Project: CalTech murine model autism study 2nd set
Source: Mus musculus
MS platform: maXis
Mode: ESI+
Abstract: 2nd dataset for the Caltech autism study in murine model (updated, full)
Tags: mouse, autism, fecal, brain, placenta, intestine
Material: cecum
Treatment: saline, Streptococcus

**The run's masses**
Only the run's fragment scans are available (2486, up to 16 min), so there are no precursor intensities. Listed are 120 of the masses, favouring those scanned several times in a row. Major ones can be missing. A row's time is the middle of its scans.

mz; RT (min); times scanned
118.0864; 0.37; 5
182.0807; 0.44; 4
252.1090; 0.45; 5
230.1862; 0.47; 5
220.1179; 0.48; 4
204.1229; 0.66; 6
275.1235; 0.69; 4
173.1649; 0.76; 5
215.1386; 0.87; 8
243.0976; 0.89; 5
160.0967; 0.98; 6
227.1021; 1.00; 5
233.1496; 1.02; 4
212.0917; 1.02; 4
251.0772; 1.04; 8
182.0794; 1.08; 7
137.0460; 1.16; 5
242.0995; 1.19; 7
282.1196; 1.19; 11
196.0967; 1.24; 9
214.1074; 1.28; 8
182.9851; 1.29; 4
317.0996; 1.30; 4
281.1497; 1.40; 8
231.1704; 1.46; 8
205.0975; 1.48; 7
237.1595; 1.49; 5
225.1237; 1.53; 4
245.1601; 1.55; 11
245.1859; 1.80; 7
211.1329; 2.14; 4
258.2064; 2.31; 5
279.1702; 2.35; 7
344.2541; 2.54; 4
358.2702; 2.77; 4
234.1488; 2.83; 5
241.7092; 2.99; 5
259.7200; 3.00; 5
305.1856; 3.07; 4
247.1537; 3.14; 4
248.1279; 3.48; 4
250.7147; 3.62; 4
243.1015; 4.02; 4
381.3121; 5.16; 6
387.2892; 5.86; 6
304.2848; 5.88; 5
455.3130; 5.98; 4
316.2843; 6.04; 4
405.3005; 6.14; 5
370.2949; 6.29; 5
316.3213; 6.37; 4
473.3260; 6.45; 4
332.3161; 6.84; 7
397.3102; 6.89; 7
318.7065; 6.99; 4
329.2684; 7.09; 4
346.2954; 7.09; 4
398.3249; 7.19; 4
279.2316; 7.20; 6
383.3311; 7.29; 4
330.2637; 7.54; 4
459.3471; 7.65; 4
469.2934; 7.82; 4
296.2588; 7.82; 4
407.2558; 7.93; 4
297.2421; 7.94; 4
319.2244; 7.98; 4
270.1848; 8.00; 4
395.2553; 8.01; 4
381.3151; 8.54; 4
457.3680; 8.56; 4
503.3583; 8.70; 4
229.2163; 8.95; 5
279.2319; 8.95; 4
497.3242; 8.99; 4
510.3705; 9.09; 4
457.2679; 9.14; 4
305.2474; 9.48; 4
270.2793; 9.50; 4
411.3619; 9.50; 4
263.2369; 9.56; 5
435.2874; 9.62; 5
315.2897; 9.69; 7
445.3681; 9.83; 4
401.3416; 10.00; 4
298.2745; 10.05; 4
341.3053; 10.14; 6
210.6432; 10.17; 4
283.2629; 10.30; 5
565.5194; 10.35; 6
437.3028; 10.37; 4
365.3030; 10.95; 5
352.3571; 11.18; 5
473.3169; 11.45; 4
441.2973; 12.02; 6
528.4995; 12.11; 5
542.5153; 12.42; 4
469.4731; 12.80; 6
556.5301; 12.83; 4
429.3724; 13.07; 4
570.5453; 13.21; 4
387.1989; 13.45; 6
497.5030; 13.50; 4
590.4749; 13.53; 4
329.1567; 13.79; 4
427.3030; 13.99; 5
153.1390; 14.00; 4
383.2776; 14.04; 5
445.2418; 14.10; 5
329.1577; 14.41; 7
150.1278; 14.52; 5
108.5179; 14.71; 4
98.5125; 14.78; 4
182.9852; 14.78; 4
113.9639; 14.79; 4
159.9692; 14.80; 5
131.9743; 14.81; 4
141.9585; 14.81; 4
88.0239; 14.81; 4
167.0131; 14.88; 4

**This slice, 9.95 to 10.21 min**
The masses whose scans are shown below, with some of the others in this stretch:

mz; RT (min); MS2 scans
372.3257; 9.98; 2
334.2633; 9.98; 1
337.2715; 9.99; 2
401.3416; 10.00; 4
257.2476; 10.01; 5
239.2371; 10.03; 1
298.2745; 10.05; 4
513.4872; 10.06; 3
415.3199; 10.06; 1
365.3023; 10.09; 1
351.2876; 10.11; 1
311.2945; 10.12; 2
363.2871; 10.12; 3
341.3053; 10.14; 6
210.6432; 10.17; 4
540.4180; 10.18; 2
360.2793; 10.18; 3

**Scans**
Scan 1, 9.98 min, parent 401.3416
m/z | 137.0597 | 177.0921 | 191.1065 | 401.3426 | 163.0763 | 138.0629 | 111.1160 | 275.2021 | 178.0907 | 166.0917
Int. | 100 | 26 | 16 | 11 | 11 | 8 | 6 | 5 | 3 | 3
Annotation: Composition C27H45O2+; not identified further. Confidence 0.99. Class: Prenol lipids.
Annotated peaks:
111.1160: C8H15+
137.0597: C8H9O2+
163.0763: C10H11O2+
177.0921: C11H13O2+
191.1065: C12H15O2+
275.2021: C18H27O2+
401.3426: C27H45O2+ precursor

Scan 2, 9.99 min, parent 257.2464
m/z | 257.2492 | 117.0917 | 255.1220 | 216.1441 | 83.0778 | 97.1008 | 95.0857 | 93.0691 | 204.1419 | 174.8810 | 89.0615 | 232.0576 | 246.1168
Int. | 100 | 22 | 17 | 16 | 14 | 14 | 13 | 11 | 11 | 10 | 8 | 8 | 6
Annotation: Composition C16H33O2+; not identified further. This scan alone may not settle the call.

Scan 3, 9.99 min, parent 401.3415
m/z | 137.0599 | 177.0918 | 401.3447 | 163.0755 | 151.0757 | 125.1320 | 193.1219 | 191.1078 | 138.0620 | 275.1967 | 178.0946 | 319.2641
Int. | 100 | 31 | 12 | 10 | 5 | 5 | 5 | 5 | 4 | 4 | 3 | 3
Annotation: Composition C27H45O2+; not identified further. Confidence 0.99. Class: Prenol lipids.
Annotated peaks:
125.1320: C9H17+
137.0599: C8H9O2+
151.0757: C9H11O2+
163.0755: C10H11O2+
177.0918: C11H13O2+
191.1078: C12H15O2+
193.1219: C12H17O2+
401.3447: C27H45O2+ precursor

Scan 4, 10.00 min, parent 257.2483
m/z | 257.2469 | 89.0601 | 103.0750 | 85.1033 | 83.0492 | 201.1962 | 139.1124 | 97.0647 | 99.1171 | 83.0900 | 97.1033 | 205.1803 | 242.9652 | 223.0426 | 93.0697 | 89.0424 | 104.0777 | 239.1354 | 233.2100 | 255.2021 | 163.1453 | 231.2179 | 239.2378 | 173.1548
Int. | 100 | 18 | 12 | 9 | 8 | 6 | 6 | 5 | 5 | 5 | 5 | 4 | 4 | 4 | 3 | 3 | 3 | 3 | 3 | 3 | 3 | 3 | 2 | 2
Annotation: Composition C16H33O2+; not identified further. Confidence 0.99. Class: Fatty Acyls. Possibly formed in the source.
Annotated peaks:
83.0492: C5H7O+
93.0697: C7H9+
97.0647: C6H9O+
99.1171: C7H15+
103.0750: C5H11O2+
139.1124: C9H15O+
173.1548: C10H21O2+ loss of C6H12
239.2378: C16H31O+ loss of H2O
257.2469: C16H33O2+ precursor

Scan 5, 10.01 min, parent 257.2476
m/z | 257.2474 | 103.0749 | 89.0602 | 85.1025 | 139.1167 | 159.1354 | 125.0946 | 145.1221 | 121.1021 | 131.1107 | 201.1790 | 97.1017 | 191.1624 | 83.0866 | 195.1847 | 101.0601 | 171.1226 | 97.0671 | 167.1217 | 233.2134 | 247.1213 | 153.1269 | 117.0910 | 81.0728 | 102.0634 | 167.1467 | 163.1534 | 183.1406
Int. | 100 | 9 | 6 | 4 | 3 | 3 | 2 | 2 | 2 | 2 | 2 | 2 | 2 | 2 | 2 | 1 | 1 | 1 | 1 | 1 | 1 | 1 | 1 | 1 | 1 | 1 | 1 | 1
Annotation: Composition C16H33O2+; not identified further. Confidence 1.00. Class: Fatty Acyls. Possibly formed in the source.
Annotated peaks:
83.0866: C6H11+
85.1025: C6H13+
97.1017: C7H13+
101.0601: C5H9O2+
103.0749: C5H11O2+
117.0910: C6H13O2+
121.1021: C9H13+
145.1221: C8H17O2+
257.2474: C16H33O2+ precursor

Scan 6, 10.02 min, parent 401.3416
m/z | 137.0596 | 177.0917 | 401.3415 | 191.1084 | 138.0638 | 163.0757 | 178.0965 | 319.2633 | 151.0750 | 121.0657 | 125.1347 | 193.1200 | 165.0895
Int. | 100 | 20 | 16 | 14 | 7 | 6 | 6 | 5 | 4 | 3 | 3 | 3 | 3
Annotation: Composition C27H45O2+; not identified further. Confidence 0.99. Class: Prenol lipids.
Annotated peaks:
137.0596: C8H9O2+
151.0750: C9H11O2+
163.0757: C10H11O2+
177.0917: C11H13O2+
191.1084: C12H15O2+
319.2633: C21H35O2+ loss of C6H10
401.3415: C27H45O2+ precursor

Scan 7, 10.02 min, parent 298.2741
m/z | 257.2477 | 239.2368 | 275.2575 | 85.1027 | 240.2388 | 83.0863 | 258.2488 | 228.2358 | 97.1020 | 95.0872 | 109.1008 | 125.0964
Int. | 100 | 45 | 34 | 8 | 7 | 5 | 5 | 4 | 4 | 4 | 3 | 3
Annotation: Composition C18H36NO2+; not identified further. Confidence 0.95.
Annotated peaks:
83.0863: C6H11+
97.1020: C7H13+
239.2368: C16H31O+ loss of C2H5NO
257.2477: C16H33O2+ loss of C2H3N

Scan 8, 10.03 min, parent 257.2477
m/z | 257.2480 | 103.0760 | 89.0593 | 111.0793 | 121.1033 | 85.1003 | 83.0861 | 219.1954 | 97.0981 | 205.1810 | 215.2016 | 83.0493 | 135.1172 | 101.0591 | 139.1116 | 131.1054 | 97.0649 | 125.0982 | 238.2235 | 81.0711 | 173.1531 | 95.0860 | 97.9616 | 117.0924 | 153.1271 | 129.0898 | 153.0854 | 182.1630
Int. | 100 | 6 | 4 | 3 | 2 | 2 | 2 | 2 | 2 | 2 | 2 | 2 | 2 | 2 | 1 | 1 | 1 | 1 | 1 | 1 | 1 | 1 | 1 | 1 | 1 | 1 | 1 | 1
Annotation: Composition C16H33O2+; not identified further. Confidence 1.00. Class: Fatty Acyls. Possibly formed in the source.
Annotated peaks:
81.0711: C6H9+
83.0493: C5H7O+
83.0861: C6H11+
85.1003: C6H13+
95.0860: C7H11+
97.0649: C6H9O+
101.0591: C5H9O2+
103.0760: C5H11O2+
117.0924: C6H13O2+
135.1172: C10H15+
139.1116: C9H15O+
173.1531: C10H21O2+ loss of C6H12
215.2016: C13H27O2+ loss of C3H6
257.2480: C16H33O2+ precursor

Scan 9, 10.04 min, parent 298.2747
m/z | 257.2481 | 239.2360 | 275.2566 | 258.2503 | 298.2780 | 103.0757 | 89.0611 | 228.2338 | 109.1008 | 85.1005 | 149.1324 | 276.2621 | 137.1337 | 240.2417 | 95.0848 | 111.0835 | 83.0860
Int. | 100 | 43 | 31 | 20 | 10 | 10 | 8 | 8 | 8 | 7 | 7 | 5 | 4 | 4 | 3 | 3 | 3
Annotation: Composition C18H36NO2+; not identified further. Confidence 0.95.
Annotated peaks:
85.1005: C6H13+
103.0757: C5H11O2+
109.1008: C8H13+
137.1337: C10H17+
149.1324: C11H17+
228.2338: C14H30NO+ loss of C4H6O
239.2360: C16H31O+ loss of C2H5NO
257.2481: C16H33O2+ loss of C2H3N
298.2780: C18H36NO2+ precursor

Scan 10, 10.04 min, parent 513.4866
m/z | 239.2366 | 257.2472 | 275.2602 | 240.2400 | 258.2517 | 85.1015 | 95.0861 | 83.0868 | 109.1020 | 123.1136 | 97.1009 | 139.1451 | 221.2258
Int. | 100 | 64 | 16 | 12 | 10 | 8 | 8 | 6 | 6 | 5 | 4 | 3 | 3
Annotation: Composition C32H65O4+; not identified further. Confidence 0.96.
Annotated peaks:
83.0868: C6H11+
85.1015: C6H13+
95.0861: C7H11+
109.1020: C8H13+
239.2366: C16H31O+
257.2472: C16H33O2+
275.2602: C16H35O3+

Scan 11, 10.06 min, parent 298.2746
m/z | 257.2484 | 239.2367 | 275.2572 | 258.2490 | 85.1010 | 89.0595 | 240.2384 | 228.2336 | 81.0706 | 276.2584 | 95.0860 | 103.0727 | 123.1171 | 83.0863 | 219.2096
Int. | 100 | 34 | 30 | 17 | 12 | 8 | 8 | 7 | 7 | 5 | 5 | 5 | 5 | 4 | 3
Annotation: Composition C18H36NO2+; not identified further. Confidence 0.95.
Annotated peaks:
81.0706: C6H9+
83.0863: C6H11+
85.1010: C6H13+
95.0860: C7H11+
123.1171: C9H15+
228.2336: C14H30NO+ loss of C4H6O
239.2367: C16H31O+ loss of C2H5NO
257.2484: C16H33O2+ loss of C2H3N

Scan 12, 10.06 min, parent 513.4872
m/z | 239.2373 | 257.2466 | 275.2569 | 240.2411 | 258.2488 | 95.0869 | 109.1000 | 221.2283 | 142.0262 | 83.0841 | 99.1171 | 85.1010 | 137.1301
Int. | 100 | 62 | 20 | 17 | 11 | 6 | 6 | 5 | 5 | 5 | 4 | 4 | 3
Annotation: Composition C32H65O4+; not identified further. Confidence 1.00.
Annotated peaks:
95.0869: C7H11+
99.1171: C7H15+
221.2283: C16H29+
239.2373: C16H31O+
257.2466: C16H33O2+
275.2569: C16H35O3+

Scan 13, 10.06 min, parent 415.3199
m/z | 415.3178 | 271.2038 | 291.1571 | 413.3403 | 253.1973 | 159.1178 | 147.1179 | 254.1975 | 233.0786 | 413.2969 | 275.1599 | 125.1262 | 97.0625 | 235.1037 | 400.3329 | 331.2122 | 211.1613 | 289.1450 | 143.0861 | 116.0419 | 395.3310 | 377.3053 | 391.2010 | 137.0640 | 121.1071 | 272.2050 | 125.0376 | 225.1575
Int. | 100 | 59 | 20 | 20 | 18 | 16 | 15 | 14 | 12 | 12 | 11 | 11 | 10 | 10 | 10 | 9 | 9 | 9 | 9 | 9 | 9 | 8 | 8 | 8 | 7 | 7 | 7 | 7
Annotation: Best ion formula, uncertain: C27H43O3+.

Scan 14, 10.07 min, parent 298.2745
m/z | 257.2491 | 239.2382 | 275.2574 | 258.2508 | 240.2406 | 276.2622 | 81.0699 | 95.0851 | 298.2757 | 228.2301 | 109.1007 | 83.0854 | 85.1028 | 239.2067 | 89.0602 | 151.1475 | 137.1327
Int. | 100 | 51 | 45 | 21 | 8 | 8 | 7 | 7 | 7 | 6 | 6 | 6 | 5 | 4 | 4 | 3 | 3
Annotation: Composition C18H36NO2+; not identified further. Confidence 0.95.
Annotated peaks:
81.0699: C6H9+
83.0854: C6H11+
95.0851: C7H11+
109.1007: C8H13+
239.2382: C16H31O+ loss of C2H5NO
257.2491: C16H33O2+ loss of C2H3N
298.2757: C18H36NO2+ precursor

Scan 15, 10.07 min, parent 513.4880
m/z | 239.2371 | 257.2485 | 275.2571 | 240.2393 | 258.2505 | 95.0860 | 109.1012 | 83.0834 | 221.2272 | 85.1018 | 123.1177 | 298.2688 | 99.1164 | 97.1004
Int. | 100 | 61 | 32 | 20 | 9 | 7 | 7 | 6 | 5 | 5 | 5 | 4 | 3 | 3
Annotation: Composition C32H65O4+; not identified further. Confidence 0.96.
Annotated peaks:
85.1018: C6H13+
95.0860: C7H11+
109.1012: C8H13+
123.1177: C9H15+
221.2272: C16H29+
239.2371: C16H31O+
257.2485: C16H33O2+
275.2571: C16H35O3+

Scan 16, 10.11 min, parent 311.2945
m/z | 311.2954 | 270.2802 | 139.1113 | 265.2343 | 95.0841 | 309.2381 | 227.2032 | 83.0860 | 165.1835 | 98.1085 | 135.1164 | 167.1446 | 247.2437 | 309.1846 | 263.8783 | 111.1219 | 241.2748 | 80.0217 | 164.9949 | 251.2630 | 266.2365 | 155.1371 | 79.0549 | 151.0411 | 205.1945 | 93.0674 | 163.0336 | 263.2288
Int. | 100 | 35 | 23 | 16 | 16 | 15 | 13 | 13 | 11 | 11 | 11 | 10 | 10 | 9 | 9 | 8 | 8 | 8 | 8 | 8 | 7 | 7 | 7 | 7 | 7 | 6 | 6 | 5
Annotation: Best ion formula, uncertain: C20H39O2+.

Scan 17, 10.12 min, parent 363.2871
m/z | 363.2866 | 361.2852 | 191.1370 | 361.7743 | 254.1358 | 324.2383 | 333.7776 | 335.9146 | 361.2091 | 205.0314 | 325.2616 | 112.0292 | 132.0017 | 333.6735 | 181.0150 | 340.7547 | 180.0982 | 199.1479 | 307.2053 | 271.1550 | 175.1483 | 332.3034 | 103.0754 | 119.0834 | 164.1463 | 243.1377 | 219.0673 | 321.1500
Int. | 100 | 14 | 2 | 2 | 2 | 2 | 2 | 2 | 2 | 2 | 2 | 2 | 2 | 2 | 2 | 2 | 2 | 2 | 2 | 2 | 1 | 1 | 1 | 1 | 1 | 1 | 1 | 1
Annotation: Composition C21H40NaO3+; not identified further. This ion alone may not settle the call.

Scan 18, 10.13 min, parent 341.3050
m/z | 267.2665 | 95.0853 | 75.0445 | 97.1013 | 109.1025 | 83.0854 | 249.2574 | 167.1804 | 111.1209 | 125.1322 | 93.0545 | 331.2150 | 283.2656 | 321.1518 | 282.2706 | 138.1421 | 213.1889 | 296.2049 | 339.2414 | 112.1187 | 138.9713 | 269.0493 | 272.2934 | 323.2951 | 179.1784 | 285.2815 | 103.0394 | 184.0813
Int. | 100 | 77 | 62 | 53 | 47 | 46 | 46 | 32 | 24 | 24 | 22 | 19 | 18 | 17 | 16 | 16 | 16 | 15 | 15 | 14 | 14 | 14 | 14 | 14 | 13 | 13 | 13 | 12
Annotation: Likely formula C21H40O3 ([M+H]+, ion C21H41O3+). Confidence 0.72.
Annotated peaks:
75.0445: C3H7O2+
83.0854: C6H11+
93.0545: C3H9O3+
95.0853: C7H11+
97.1013: C7H13+
103.0394: C4H7O3+
109.1025: C8H13+
125.1322: C9H17+
167.1804: C12H23+
179.1784: C13H23+
249.2574: C18H33+ loss of C3H8O3
283.2656: C18H35O2+ loss of C3H6O
285.2815: C18H37O2+ loss of C3H4O
323.2951: C21H39O2+ loss of H2O

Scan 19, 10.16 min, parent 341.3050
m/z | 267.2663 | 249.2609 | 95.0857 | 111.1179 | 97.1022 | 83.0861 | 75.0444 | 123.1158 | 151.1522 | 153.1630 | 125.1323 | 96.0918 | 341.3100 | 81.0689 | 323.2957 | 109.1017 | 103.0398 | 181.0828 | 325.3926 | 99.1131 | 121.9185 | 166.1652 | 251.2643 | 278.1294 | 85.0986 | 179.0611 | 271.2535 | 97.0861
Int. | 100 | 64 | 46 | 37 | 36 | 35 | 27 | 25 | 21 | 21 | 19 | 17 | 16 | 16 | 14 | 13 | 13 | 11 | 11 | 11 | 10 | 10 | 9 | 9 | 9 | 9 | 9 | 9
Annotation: Composition C21H41O3+; not identified further. Confidence 1.00.
Annotated peaks:
75.0444: C3H7O2+
81.0689: C6H9+
83.0861: C6H11+
95.0857: C7H11+
97.1022: C7H13+
103.0398: C4H7O3+
109.1017: C8H13+
111.1179: C8H15+
123.1158: C9H15+
125.1323: C9H17+
153.1630: C11H21+
323.2957: C21H39O2+ loss of H2O

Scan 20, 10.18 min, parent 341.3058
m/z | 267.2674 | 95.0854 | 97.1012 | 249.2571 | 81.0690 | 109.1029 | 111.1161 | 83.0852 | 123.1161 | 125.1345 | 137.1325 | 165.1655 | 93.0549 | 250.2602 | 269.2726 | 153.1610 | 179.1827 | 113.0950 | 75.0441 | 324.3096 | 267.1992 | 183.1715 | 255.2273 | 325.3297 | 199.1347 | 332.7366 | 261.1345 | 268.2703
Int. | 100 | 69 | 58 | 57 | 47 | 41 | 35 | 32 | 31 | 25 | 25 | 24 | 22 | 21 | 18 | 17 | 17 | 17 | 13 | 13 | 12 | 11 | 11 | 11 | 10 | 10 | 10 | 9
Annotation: Composition C21H41O3+; not identified further. Confidence 0.98.
Annotated peaks:
75.0441: C3H7O2+
81.0690: C6H9+
83.0852: C6H11+
93.0549: C3H9O3+
95.0854: C7H11+
97.1012: C7H13+
111.1161: C8H15+
113.0950: C7H13O+
123.1161: C9H15+
137.1325: C10H17+
199.1347: C11H19O3+
249.2571: C18H33+ loss of C3H8O3
267.2674: C18H35O+ loss of C3H6O2

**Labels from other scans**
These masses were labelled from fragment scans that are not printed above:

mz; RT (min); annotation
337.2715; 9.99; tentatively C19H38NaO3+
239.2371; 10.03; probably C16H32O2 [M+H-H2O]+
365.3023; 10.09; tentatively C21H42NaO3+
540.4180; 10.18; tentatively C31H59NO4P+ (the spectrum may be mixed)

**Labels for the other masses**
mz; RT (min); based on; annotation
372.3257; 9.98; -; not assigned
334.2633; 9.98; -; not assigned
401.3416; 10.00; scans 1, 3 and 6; C27H45O2+
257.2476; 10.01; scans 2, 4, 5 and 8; probably C16H33O2+
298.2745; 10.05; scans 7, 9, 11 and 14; C18H36NO2+
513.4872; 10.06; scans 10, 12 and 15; C32H65O4+
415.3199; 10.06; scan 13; tentatively C27H43O3+
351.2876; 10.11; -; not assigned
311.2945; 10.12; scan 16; tentatively C20H39O2+
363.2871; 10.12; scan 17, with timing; probably [M+Na]+ of the molecule that gives 341.3053 (C21H40O3)
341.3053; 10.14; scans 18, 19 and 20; probably C21H40O3 [M+H]+
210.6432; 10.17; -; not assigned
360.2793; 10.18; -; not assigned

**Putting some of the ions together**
- At 10.14 min, 2 masses probably come from one molecule, C21H40O3: 341.3053 [M+H]+ and 363.2871 [M+Na]+.